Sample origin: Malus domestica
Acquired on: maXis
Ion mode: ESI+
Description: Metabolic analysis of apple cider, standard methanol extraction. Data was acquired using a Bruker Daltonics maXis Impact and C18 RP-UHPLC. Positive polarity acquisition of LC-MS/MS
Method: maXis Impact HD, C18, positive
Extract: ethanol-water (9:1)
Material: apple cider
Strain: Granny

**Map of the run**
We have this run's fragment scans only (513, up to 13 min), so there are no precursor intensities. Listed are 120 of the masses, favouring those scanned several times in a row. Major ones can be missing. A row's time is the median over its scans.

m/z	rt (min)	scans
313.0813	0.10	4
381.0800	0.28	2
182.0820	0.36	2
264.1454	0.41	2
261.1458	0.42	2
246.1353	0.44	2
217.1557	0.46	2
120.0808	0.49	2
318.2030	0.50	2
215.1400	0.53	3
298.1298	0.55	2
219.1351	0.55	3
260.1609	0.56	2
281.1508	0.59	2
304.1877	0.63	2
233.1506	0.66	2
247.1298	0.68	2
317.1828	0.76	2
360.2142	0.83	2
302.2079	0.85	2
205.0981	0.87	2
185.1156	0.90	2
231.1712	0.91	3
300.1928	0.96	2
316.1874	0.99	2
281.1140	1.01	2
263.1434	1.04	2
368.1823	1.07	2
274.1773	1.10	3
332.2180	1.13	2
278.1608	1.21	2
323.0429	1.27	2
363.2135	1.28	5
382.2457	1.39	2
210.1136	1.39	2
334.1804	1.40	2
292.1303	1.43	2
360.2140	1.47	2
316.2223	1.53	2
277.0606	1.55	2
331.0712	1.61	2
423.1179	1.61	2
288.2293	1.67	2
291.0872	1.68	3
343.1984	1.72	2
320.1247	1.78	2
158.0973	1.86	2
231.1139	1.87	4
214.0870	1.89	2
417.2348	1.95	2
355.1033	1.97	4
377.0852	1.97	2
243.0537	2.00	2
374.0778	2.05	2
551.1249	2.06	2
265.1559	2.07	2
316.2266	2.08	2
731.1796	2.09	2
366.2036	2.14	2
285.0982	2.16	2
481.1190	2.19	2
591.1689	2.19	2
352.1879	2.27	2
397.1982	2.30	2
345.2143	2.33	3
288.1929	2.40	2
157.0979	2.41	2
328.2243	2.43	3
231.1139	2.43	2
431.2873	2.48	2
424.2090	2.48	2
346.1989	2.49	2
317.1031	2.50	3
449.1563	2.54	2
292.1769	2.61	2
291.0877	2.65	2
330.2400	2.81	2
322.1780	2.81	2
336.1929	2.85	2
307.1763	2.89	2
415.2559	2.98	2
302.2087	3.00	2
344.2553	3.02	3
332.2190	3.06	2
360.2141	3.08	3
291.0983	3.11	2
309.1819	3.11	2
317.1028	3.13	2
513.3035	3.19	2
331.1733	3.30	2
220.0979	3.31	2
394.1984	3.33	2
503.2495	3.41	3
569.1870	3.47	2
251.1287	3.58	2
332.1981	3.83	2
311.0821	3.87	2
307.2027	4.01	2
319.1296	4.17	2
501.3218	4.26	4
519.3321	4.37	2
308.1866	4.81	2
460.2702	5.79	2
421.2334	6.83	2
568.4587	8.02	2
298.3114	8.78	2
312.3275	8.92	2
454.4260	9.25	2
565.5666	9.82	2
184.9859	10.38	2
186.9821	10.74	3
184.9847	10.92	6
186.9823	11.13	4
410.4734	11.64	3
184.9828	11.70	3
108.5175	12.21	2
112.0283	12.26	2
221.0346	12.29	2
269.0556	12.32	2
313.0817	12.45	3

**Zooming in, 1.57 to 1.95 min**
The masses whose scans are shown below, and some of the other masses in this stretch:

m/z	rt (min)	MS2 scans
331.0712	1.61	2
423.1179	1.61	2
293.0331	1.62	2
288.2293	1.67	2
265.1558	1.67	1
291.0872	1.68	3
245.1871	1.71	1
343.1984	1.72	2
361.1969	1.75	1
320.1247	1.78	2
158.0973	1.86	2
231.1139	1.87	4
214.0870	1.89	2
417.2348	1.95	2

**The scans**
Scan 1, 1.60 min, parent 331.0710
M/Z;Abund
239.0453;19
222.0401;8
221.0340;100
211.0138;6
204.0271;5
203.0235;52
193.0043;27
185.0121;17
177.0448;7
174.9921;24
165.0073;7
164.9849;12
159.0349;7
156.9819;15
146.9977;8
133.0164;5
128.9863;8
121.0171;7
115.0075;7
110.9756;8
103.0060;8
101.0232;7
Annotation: Reads as metal adduct ion. Confidence 0.60.

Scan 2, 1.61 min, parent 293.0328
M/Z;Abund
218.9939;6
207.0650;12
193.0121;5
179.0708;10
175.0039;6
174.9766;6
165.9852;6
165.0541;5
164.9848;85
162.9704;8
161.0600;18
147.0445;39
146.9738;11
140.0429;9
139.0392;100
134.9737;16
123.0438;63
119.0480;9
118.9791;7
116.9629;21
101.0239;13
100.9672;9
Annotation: Neutral losses: C6H10O4 to 146.9738. Small ions: 139.0392 C7H7O3+, 101.0239 C4H5O3+.

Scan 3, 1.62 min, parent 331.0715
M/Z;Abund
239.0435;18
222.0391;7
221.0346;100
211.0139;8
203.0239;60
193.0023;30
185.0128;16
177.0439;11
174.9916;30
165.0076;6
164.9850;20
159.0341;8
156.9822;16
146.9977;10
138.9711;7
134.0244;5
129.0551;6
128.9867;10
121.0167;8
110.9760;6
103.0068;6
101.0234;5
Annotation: Reads as metal adduct ion. Confidence 0.60.

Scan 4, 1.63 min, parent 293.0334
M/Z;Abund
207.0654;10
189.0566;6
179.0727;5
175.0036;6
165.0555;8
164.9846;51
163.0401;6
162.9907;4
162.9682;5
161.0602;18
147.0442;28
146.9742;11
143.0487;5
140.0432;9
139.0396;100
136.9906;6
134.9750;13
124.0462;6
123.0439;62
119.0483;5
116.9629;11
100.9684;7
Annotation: Formula candidates: C13H10ClN2O4+ 0.16. Neutral losses: C6H10O4 to 146.9742. Small ions: 139.0396 C7H7O3+.

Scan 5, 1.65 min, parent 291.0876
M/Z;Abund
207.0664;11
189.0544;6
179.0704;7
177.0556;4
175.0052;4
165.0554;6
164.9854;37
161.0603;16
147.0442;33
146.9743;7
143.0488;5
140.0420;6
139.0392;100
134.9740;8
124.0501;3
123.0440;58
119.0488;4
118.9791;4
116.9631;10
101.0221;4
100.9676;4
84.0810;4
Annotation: [M+H]+ of C15H14O6; probably epicatechin, Oc1cc(O)c2c(c1)OC(c1ccc(O)c(O)c1)C(O)C2 or a near isomer. Confidence 0.82.
Peak formulas, by exact mass: 189.0544 C11H9O3+ (C4H6O3 lost) | 179.0704 C10H11O3+ (C5H4O3 lost) | 165.0554 C9H9O3+ (C6H6O3 lost) | 161.0603 C10H9O2+ (C5H6O4 lost) | 147.0442 C9H7O2+ (C6H8O4 lost) | 143.0488 C10H7O+ (C5H8O5 lost) | 139.0392 C7H7O3+ (C8H8O3 lost) | 123.0440 C7H7O2+ (C8H8O4 lost) | 119.0488 C8H7O+ (C7H8O5 lost)
Structure candidates for C15H14O6 [M+H]+, most likely first: epicatechin, Oc1cc(O)c2c(c1)OC(c1ccc(O)c(O)c1)C(O)C2 40% | none of these 60%

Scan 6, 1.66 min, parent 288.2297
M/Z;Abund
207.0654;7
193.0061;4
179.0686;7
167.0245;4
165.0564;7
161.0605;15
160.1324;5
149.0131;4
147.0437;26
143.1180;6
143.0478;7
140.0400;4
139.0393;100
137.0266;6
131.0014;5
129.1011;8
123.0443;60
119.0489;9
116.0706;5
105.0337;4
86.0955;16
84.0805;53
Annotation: Small ions: 143.1180 C7H15N2O+, 84.0805 C5H10N+. Possible markers: 84.0805 (lysine or pipecolate immonium).

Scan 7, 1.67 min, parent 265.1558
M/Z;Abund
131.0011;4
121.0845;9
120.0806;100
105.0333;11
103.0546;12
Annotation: Likely formula C14H20N2O3 ([M+H]+, ion C14H21N2O3+). Confidence 0.99.
Peak formulas, by exact mass: 120.0806 C8H10N+ (C6H11NO3 lost) | 105.0333 C7H5O+ (C7H16N2O2 lost) | 103.0546 C8H7+ (C6H14N2O3 lost)

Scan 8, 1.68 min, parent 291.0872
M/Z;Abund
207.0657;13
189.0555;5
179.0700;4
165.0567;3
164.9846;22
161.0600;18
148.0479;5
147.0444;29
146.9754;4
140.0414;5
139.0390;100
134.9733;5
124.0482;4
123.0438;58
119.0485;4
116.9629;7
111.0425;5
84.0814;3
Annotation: epicatechin, C15H14O6, [M+H]+, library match (level 2). SMILES c1(O)cc(O)cc2c1CC(O)C(c1ccc(O)c(O)c1)O2 The isomer 3`,4,4`,5,7-Pentahydroxyflavan (Oc1cc(O)c2c(c1)OC(c1ccc(O)c(O)c1)CC2O) fits about as well.
Peak formulas, by exact mass: 207.0657 C11H11O4+ (C4H4O2 lost) | 189.0555 C11H9O3+ (C4H6O3 lost) | 179.0700 C10H11O3+ (C5H4O3 lost) | 161.0600 C10H9O2+ (C5H6O4 lost) | 147.0444 C9H7O2+ (C6H8O4 lost) | 139.0390 C7H7O3+ (C8H8O3 lost) | 123.0438 C7H7O2+ (C8H8O4 lost) | 119.0485 C8H7O+ (C7H8O5 lost)

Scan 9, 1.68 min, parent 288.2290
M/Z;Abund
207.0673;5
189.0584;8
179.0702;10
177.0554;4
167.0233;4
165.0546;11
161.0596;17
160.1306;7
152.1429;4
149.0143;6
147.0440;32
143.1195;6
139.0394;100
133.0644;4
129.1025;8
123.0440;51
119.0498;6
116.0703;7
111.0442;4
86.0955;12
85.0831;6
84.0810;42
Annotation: Small ions: 129.1025 C6H13N2O+, 116.0703 C5H10NO2+, 84.0810 C5H10N+. Possible markers: 84.0810 (lysine or pipecolate immonium).

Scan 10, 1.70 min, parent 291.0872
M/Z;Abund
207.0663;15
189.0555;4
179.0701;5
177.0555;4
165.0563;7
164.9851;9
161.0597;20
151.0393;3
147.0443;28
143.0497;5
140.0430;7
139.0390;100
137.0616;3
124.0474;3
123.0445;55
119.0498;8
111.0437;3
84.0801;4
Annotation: [M+H]+ of epicatechin (C15H14O6); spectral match. Oc1cc(O)c2c(c1)OC(c1ccc(O)c(O)c1)C(O)C2 Could also be 3`,4,4`,5,7-Pentahydroxyflavan (Oc1cc(O)c2c(c1)OC(c1ccc(O)c(O)c1)CC2O).
Peak formulas, by exact mass: 207.0663 C11H11O4+ (C4H4O2 lost) | 189.0555 C11H9O3+ (C4H6O3 lost) | 179.0701 C10H11O3+ (C5H4O3 lost) | 177.0555 C10H9O3+ (C5H6O3 lost) | 161.0597 C10H9O2+ (C5H6O4 lost) | 151.0393 C8H7O3+ (C7H8O3 lost) | 147.0443 C9H7O2+ (C6H8O4 lost) | 143.0497 C10H7O+ (C5H8O5 lost) | 139.0390 C7H7O3+ (C8H8O3 lost) | 123.0445 C7H7O2+ (C8H8O4 lost) | 119.0498 C8H7O+ (C7H8O5 lost) | 111.0437 C6H7O2+ (C9H8O4 lost)

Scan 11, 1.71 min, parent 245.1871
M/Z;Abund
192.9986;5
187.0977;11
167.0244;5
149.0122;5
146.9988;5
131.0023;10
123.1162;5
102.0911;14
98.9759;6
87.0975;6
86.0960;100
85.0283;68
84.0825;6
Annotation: Ion formula C12H25N2O3+; adduct and structure open. Confidence 0.99.
Peak formulas, by exact mass: 123.1162 C9H15+ (C3H10N2O3 lost) | 102.0911 C5H12NO+ (C7H13NO2 lost) | 86.0960 C5H12N+ (C7H13NO3 lost) | 85.0283 C4H5O2+ (C8H20N2O lost)

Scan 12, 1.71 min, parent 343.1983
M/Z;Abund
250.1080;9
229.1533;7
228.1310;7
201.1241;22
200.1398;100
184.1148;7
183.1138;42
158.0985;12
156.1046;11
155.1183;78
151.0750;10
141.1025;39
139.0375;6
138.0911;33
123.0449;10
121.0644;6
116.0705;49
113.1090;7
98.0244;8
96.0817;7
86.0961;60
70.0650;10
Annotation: Likely formula C15H26N4O5 ([M+H]+, ion C15H27N4O5+). Confidence 0.94.
Peak formulas, by exact mass: 250.1080 C13H16NO4+ | 201.1241 C9H17N2O3+ (C6H10N2O2 lost) | 200.1398 C9H18N3O2+ (C6H9NO3 lost) | 183.1138 C9H15N2O2+ (C6H12N2O3 lost) | 155.1183 C8H15N2O+ (C7H12N2O4 lost) | 151.0750 C9H11O2+ (C6H16N4O3 lost) | 141.1025 C7H13N2O+ | 138.0911 C8H12NO+ | 123.0449 C7H7O2+ | 121.0644 C8H9O+ | 116.0705 C5H10NO2+ | 98.0244 C4H4NO2+ | 96.0817 C6H10N+ | 86.0961 C5H12N+ | 70.0650 C4H8N+
Structure candidates for C15H26N4O5 [M+H]+, most likely first: Asn-Ile-Pro, CCC(C)C(NC(=O)C(N)CC(N)=O)C(=O)N1CCCC1C(=O)O 15% | Asn-Leu-Pro, CC(C)CC(NC(=O)C(N)CC(N)=O)C(=O)N1CCCC1C(=O)O 3% | none of these 82%

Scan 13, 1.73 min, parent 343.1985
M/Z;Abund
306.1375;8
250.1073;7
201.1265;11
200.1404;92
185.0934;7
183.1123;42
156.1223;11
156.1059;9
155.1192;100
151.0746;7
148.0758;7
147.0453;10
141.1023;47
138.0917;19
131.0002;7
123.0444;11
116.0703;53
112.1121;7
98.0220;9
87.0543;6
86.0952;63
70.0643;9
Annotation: Likely formula C15H26N4O5 ([M+H]+, ion C15H27N4O5+). Confidence 0.94. Likely class: Carboxylic acids and derivatives.
Peak formulas, by exact mass: 250.1073 C13H16NO4+ | 201.1265 C12H15N3+• | 200.1404 C9H18N3O2+ (C6H9NO3 lost) | 183.1123 C9H15N2O2+ (C6H12N2O3 lost) | 151.0746 C9H11O2+ (C6H16N4O3 lost) | 148.0758 C9H10NO+ (C6H17N3O4 lost) | 141.1023 C7H13N2O+ | 138.0917 C8H12NO+ | 123.0444 C7H7O2+ | 116.0703 C5H10NO2+ | 112.1121 C7H14N+ | 70.0643 C4H8N+
Structure candidates for C15H26N4O5 [M+H]+, most likely first: Asn-Ile-Pro, CCC(C)C(NC(=O)C(N)CC(N)=O)C(=O)N1CCCC1C(=O)O 15% | Asn-Leu-Pro, CC(C)CC(NC(=O)C(N)CC(N)=O)C(=O)N1CCCC1C(=O)O 3% | none of these 82%

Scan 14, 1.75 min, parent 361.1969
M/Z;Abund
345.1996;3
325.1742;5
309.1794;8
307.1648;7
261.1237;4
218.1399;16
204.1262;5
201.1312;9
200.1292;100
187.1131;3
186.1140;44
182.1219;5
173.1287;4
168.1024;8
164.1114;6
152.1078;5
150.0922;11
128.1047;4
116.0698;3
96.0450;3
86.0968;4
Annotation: Ion formula C16H29N2O7+; adduct and structure open. Confidence 0.93.
Peak formulas, by exact mass: 307.1648 C16H23N2O4+ (3 H2O lost) | 200.1292 C10H18NO3+ (C6H11NO4 lost) | 173.1287 C8H17N2O2+ (C8H12O5 lost) | 168.1024 C9H14NO2+ (C7H15NO5 lost) | 152.1078 C9H14NO+ | 150.0922 C9H12NO+

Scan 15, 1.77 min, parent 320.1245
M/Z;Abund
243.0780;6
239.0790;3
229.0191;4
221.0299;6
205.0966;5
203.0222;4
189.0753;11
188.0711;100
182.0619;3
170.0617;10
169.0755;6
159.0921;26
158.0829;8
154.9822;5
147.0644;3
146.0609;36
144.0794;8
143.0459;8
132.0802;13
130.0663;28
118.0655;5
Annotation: Tentatively aspartyltryptophan, NC(CC(=O)O)C(=O)NC(Cc1c[nH]c2ccccc12)C(=O)O or a related isomer (C15H17N3O5, [M+H]+). Confidence 0.62.
Peak formulas, by exact mass: 205.0966 C11H13N2O2+ (C4H5NO3 lost) | 188.0711 C11H10NO2+ (C4H8N2O3 lost) | 169.0755 C11H9N2+ (C4H9NO5 lost) | 159.0921 C10H11N2+ (C5H7NO5 lost) | 146.0609 C9H8NO+ (C6H10N2O4 lost) | 143.0459 C5H7N2O3+ (C10H11NO2 lost) | 132.0802 C9H10N+ (C6H8N2O5 lost) | 118.0655 C8H8N+

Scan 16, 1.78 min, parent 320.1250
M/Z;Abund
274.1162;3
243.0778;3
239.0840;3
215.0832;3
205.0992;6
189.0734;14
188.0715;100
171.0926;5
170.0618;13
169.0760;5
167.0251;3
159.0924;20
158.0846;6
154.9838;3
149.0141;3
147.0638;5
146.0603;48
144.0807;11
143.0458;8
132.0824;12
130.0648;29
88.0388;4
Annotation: Tentatively aspartyltryptophan, NC(CC(=O)O)C(=O)NC(Cc1c[nH]c2ccccc12)C(=O)O or a related isomer (C15H17N3O5, [M+H]+). Confidence 0.62.
Peak formulas, by exact mass: 188.0715 C11H10NO2+ (C4H8N2O3 lost) | 171.0926 C11H11N2+ (C4H7NO5 lost) | 169.0760 C11H9N2+ (C4H9NO5 lost) | 159.0924 C10H11N2+ (C5H7NO5 lost) | 146.0603 C9H8NO+ (C6H10N2O4 lost) | 144.0807 C10H10N+ (C5H8N2O5 lost) | 143.0458 C5H7N2O3+ (C10H11NO2 lost) | 130.0648 C9H8N+ (C6H10N2O5 lost) | 88.0388 C3H6NO2+

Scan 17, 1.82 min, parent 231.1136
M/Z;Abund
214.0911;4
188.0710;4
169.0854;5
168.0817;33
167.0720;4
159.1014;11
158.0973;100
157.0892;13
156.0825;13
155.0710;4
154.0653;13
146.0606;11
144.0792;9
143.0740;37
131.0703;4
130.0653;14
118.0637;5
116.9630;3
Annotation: Likely Tetrahydroharman-3-carboxylic acid, CC1NC(C(=O)O)Cc2c1[nH]c1ccccc21 (C13H14N2O2, [M+H]+). Confidence 0.73.
Peak formulas, by exact mass: 168.0817 C12H10N+ (CH5NO2 lost) | 158.0973 C11H12N+ (C2H3NO2 lost) | 157.0892 C11H11N+• | 154.0653 C11H8N+ (C2H7NO2 lost) | 146.0606 C9H8NO+ (C4H7NO lost) | 143.0740 C10H9N+• | 130.0653 C9H8N+ indolylmethyl (quinolinium)
Structure candidates for C13H14N2O2 [M+H]+, most likely first: Tetrahydroharman-3-carboxylic acid, CC1NC(C(=O)O)Cc2c1[nH]c1ccccc21 73% | CC1c2c([nH]c3ccccc23)CNC1C(=O)O 4% | none of these 23%

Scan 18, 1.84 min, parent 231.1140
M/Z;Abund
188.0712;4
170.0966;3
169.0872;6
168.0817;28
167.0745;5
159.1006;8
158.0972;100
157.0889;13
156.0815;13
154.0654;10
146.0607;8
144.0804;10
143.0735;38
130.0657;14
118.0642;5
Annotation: [M+H]+ of Tetrahydroharman-3-carboxylic acid (C13H14N2O2); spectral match. CC1NC(C(=O)O)Cc2c1[nH]c1ccccc21 Stereochemistry is not determined.
Peak formulas, by exact mass: 188.0712 C11H10NO2+ (C2H5N lost) | 170.0966 C12H12N+ (CH3NO2 lost) | 168.0817 C12H10N+ (CH5NO2 lost) | 158.0972 C11H12N+ (C2H3NO2 lost) | 157.0889 C11H11N+• | 156.0815 C11H10N+ (C2H5NO2 lost) | 154.0654 C11H8N+ (C2H7NO2 lost) | 146.0607 C9H8NO+ (C4H7NO lost) | 144.0804 C10H10N+ (C3H5NO2 lost) | 143.0735 C10H9N+• | 130.0657 C9H8N+ indolylmethyl (quinolinium)

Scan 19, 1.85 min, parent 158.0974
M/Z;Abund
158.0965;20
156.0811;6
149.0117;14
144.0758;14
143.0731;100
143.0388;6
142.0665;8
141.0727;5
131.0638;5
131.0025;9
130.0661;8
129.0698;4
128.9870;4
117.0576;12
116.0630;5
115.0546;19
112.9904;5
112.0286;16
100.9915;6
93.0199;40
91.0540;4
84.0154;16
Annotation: Likely formula C11H11N ([M+H]+, ion C11H12N+). This scan alone may not settle the call. Confidence 0.73.
Peak formulas, by exact mass: 158.0965 precursor | 143.0731 C10H9N+• | 130.0661 C9H8N+ (C2H4 lost) | 117.0576 C8H7N+• | 115.0546 C9H7+ (C2H5N lost) | 91.0540 C7H7+ (C4H5N lost)

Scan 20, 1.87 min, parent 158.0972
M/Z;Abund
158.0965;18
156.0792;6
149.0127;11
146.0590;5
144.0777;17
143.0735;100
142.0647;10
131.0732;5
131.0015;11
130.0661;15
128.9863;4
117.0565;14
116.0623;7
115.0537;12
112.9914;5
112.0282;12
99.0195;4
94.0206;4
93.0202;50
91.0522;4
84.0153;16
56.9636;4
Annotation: Likely formula C11H11N ([M+H]+, ion C11H12N+). This scan alone may not settle the call. Confidence 0.73.
Peak formulas, by exact mass: 158.0965 precursor | 143.0735 C10H9N+• | 142.0647 C10H8N+ (CH4 lost) | 130.0661 C9H8N+ (C2H4 lost) | 117.0565 C8H7N+• | 115.0537 C9H7+ (C2H5N lost)

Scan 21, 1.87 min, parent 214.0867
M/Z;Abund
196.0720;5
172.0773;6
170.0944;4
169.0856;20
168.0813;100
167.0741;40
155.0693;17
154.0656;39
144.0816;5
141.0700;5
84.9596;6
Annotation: Elutes with scan 17, and together they fit one molecule, C13H14N2O2, as [M+H]+ there and [M+H-NH3]+ here. So this ion is probably C13H12NO2+.
Peak formulas, by exact mass: 168.0813 C12H10N+ (CH2O2 lost) | 167.0741 C12H9N+• | 154.0656 C11H8N+ (C2H4O2 lost) | 144.0816 C10H10N+ (C3H2O2 lost) | 141.0700 C11H9+ (C2H3NO2 lost)

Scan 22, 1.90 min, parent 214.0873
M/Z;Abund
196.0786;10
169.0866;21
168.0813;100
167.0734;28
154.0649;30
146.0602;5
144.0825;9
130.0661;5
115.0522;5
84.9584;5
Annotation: Comes out with scan 17, and the two masses fit one molecule, C13H14N2O2, as [M+H]+ there and [M+H-NH3]+ here. So this ion is probably C13H12NO2+.
Peak formulas, by exact mass: 168.0813 C12H10N+ (CH2O2 lost) | 167.0734 C12H9N+• | 154.0649 C11H8N+ (C2H4O2 lost) | 146.0602 C9H8NO+ (C4H4O lost) | 130.0661 C9H8N+ (C4H4O2 lost)
Structure candidates for C13H11NO2 [M+H]+, most likely first: 5-(1H-indol-3-yl)penta-2,4-dienoic acid, O=C(O)C=CC=Cc1c[nH]c2ccccc12 7% | 2-(3H-pyrrolo[1,2-a]indol-3-yl)acetic acid, O=C(O)CC1C=Cn2c1cc1ccccc12 5% | none of these 88%

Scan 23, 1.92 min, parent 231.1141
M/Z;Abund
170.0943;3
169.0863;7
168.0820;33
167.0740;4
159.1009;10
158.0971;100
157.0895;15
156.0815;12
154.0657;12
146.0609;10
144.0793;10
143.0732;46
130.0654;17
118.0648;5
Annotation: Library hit: Tetrahydroharman-3-carboxylic acid; C13H14N2O2; [M+H]+; c1ccc2[nH]c3c(c2c1)CC(C(=O)O)NC3C.
Peak formulas, by exact mass: 158.0971 C11H12N+ (C2H3NO2 lost) | 157.0895 C11H11N+• | 156.0815 C11H10N+ (C2H5NO2 lost) | 154.0657 C11H8N+ (C2H7NO2 lost) | 146.0609 C9H8NO+ (C4H7NO lost) | 143.0732 C10H9N+• | 130.0654 C9H8N+ indolylmethyl (quinolinium) | 118.0648 C8H8N+ (C5H7NO2 lost)

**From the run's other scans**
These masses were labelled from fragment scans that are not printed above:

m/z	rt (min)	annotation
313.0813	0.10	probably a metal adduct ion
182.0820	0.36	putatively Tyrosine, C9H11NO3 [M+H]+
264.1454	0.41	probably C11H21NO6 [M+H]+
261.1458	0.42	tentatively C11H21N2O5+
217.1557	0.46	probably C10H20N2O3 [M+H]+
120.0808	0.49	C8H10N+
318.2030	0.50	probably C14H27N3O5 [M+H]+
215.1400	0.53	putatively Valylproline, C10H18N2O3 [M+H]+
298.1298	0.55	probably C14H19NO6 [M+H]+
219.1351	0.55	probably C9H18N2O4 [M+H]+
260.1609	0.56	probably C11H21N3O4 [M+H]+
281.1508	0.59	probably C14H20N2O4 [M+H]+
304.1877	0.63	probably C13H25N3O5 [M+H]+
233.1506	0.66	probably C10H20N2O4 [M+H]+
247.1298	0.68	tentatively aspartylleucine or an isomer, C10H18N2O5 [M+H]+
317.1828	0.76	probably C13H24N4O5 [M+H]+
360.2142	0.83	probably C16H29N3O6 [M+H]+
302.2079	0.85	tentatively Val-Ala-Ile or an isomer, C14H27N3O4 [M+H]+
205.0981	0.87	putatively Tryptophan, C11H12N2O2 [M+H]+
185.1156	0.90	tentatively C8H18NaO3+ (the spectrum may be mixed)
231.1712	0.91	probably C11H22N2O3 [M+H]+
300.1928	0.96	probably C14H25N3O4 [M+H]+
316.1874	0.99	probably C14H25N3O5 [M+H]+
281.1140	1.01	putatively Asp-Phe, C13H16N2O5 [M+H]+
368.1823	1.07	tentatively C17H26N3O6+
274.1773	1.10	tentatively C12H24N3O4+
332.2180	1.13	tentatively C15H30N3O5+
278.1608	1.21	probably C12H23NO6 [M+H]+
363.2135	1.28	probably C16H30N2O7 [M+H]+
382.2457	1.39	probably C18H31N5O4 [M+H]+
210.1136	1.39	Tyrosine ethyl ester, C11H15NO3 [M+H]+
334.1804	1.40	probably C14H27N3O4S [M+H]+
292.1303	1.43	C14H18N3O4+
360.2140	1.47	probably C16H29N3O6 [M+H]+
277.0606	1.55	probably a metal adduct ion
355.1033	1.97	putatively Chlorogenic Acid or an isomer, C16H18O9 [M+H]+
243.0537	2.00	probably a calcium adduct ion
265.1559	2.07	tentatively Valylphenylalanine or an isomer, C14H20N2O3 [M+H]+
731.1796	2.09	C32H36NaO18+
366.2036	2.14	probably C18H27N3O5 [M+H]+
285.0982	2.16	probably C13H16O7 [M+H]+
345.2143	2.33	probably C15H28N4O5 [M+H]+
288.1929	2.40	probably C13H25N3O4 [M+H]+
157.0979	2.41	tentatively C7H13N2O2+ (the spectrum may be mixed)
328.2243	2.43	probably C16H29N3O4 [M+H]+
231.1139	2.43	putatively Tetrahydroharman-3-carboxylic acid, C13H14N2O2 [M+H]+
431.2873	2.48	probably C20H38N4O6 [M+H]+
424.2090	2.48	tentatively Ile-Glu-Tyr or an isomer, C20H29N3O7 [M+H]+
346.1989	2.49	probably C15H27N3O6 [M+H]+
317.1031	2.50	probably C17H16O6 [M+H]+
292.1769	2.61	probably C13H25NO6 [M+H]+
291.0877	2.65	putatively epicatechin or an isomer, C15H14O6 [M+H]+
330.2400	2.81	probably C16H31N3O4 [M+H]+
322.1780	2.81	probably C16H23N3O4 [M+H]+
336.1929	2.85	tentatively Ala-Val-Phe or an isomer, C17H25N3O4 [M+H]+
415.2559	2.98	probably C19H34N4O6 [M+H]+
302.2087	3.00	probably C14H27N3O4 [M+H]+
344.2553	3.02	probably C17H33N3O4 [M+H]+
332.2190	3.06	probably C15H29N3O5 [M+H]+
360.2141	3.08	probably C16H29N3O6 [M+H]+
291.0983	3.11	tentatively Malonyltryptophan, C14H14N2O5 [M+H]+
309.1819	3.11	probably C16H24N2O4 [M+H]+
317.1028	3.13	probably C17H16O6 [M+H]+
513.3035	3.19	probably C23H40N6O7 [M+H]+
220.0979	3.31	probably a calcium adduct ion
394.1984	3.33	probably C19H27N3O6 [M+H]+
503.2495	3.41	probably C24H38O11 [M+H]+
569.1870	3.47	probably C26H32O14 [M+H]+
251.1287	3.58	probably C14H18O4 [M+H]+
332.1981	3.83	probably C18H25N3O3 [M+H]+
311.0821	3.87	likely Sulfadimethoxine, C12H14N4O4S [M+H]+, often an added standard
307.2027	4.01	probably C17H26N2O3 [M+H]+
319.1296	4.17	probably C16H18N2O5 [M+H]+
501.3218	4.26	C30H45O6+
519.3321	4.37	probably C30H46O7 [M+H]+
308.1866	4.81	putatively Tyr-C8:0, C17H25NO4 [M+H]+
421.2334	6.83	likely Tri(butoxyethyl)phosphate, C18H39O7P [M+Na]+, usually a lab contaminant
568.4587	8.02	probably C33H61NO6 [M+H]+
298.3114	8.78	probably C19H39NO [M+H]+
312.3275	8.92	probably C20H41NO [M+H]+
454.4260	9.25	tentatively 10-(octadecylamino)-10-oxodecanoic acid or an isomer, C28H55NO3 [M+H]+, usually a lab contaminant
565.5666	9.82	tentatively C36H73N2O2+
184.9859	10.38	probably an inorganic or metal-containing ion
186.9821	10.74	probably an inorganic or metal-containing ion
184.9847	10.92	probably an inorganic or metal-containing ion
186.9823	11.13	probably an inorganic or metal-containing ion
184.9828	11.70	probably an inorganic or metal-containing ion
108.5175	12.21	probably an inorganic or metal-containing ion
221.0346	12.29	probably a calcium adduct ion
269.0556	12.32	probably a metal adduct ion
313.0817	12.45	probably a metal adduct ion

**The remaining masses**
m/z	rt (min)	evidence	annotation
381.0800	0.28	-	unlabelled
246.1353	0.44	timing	probably [M+H-H2O]+ of the molecule that gives 264.1454 (C11H21NO6)
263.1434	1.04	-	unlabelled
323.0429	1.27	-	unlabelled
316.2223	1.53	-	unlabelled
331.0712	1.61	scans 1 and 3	probably a metal adduct ion
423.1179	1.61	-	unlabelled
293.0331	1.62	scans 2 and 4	unlabelled
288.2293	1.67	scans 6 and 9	unlabelled
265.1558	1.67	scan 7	probably C14H20N2O3 [M+H]+
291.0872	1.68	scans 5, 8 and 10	likely epicatechin or an isomer, C15H14O6 [M+H]+
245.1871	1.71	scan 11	C12H25N2O3+
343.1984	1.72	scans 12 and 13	probably C15H26N4O5 [M+H]+
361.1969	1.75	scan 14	C16H29N2O7+
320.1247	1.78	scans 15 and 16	tentatively aspartyltryptophan or an isomer, C15H17N3O5 [M+H]+
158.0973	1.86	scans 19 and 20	probably C11H11N [M+H]+
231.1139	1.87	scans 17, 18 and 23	likely Tetrahydroharman-3-carboxylic acid, C13H14N2O2 [M+H]+
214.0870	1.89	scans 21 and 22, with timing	probably [M+H-NH3]+ of the molecule that gives 231.1139 (likely Tetrahydroharman-3-carboxylic acid)
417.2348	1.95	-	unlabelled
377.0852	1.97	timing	probably [M+Na]+ of the molecule that gives 355.1033 (putatively Chlorogenic Acid or an isomer)
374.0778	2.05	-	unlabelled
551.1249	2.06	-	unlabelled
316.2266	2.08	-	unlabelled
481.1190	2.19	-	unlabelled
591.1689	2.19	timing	probably [2M+Na]+ of the molecule that gives 285.0982 (C13H16O7)
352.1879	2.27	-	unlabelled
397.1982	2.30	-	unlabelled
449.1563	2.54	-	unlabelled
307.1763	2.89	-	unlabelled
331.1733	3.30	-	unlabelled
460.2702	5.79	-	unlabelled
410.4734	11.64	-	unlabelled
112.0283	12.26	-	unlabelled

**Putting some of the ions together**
- At 0.41 min, 2 masses probably come from one molecule, C11H21NO6: 264.1454 [M+H]+ and 246.1353 [M+H-H2O]+.
- At 1.87 min, 2 masses probably come from one molecule, likely Tetrahydroharman-3-carboxylic acid (C13H14N2O2): 231.1139 [M+H]+ and 214.0870 [M+H-NH3]+.
- At 1.97 min, 2 masses probably come from one molecule, putatively Chlorogenic Acid or an isomer (C16H18O9): 355.1033 [M+H]+ and 377.0852 [M+Na]+.
- At 2.16 min, 2 masses probably come from one molecule, C13H16O7: 285.0982 [M+H]+ and 591.1689 [2M+Na]+.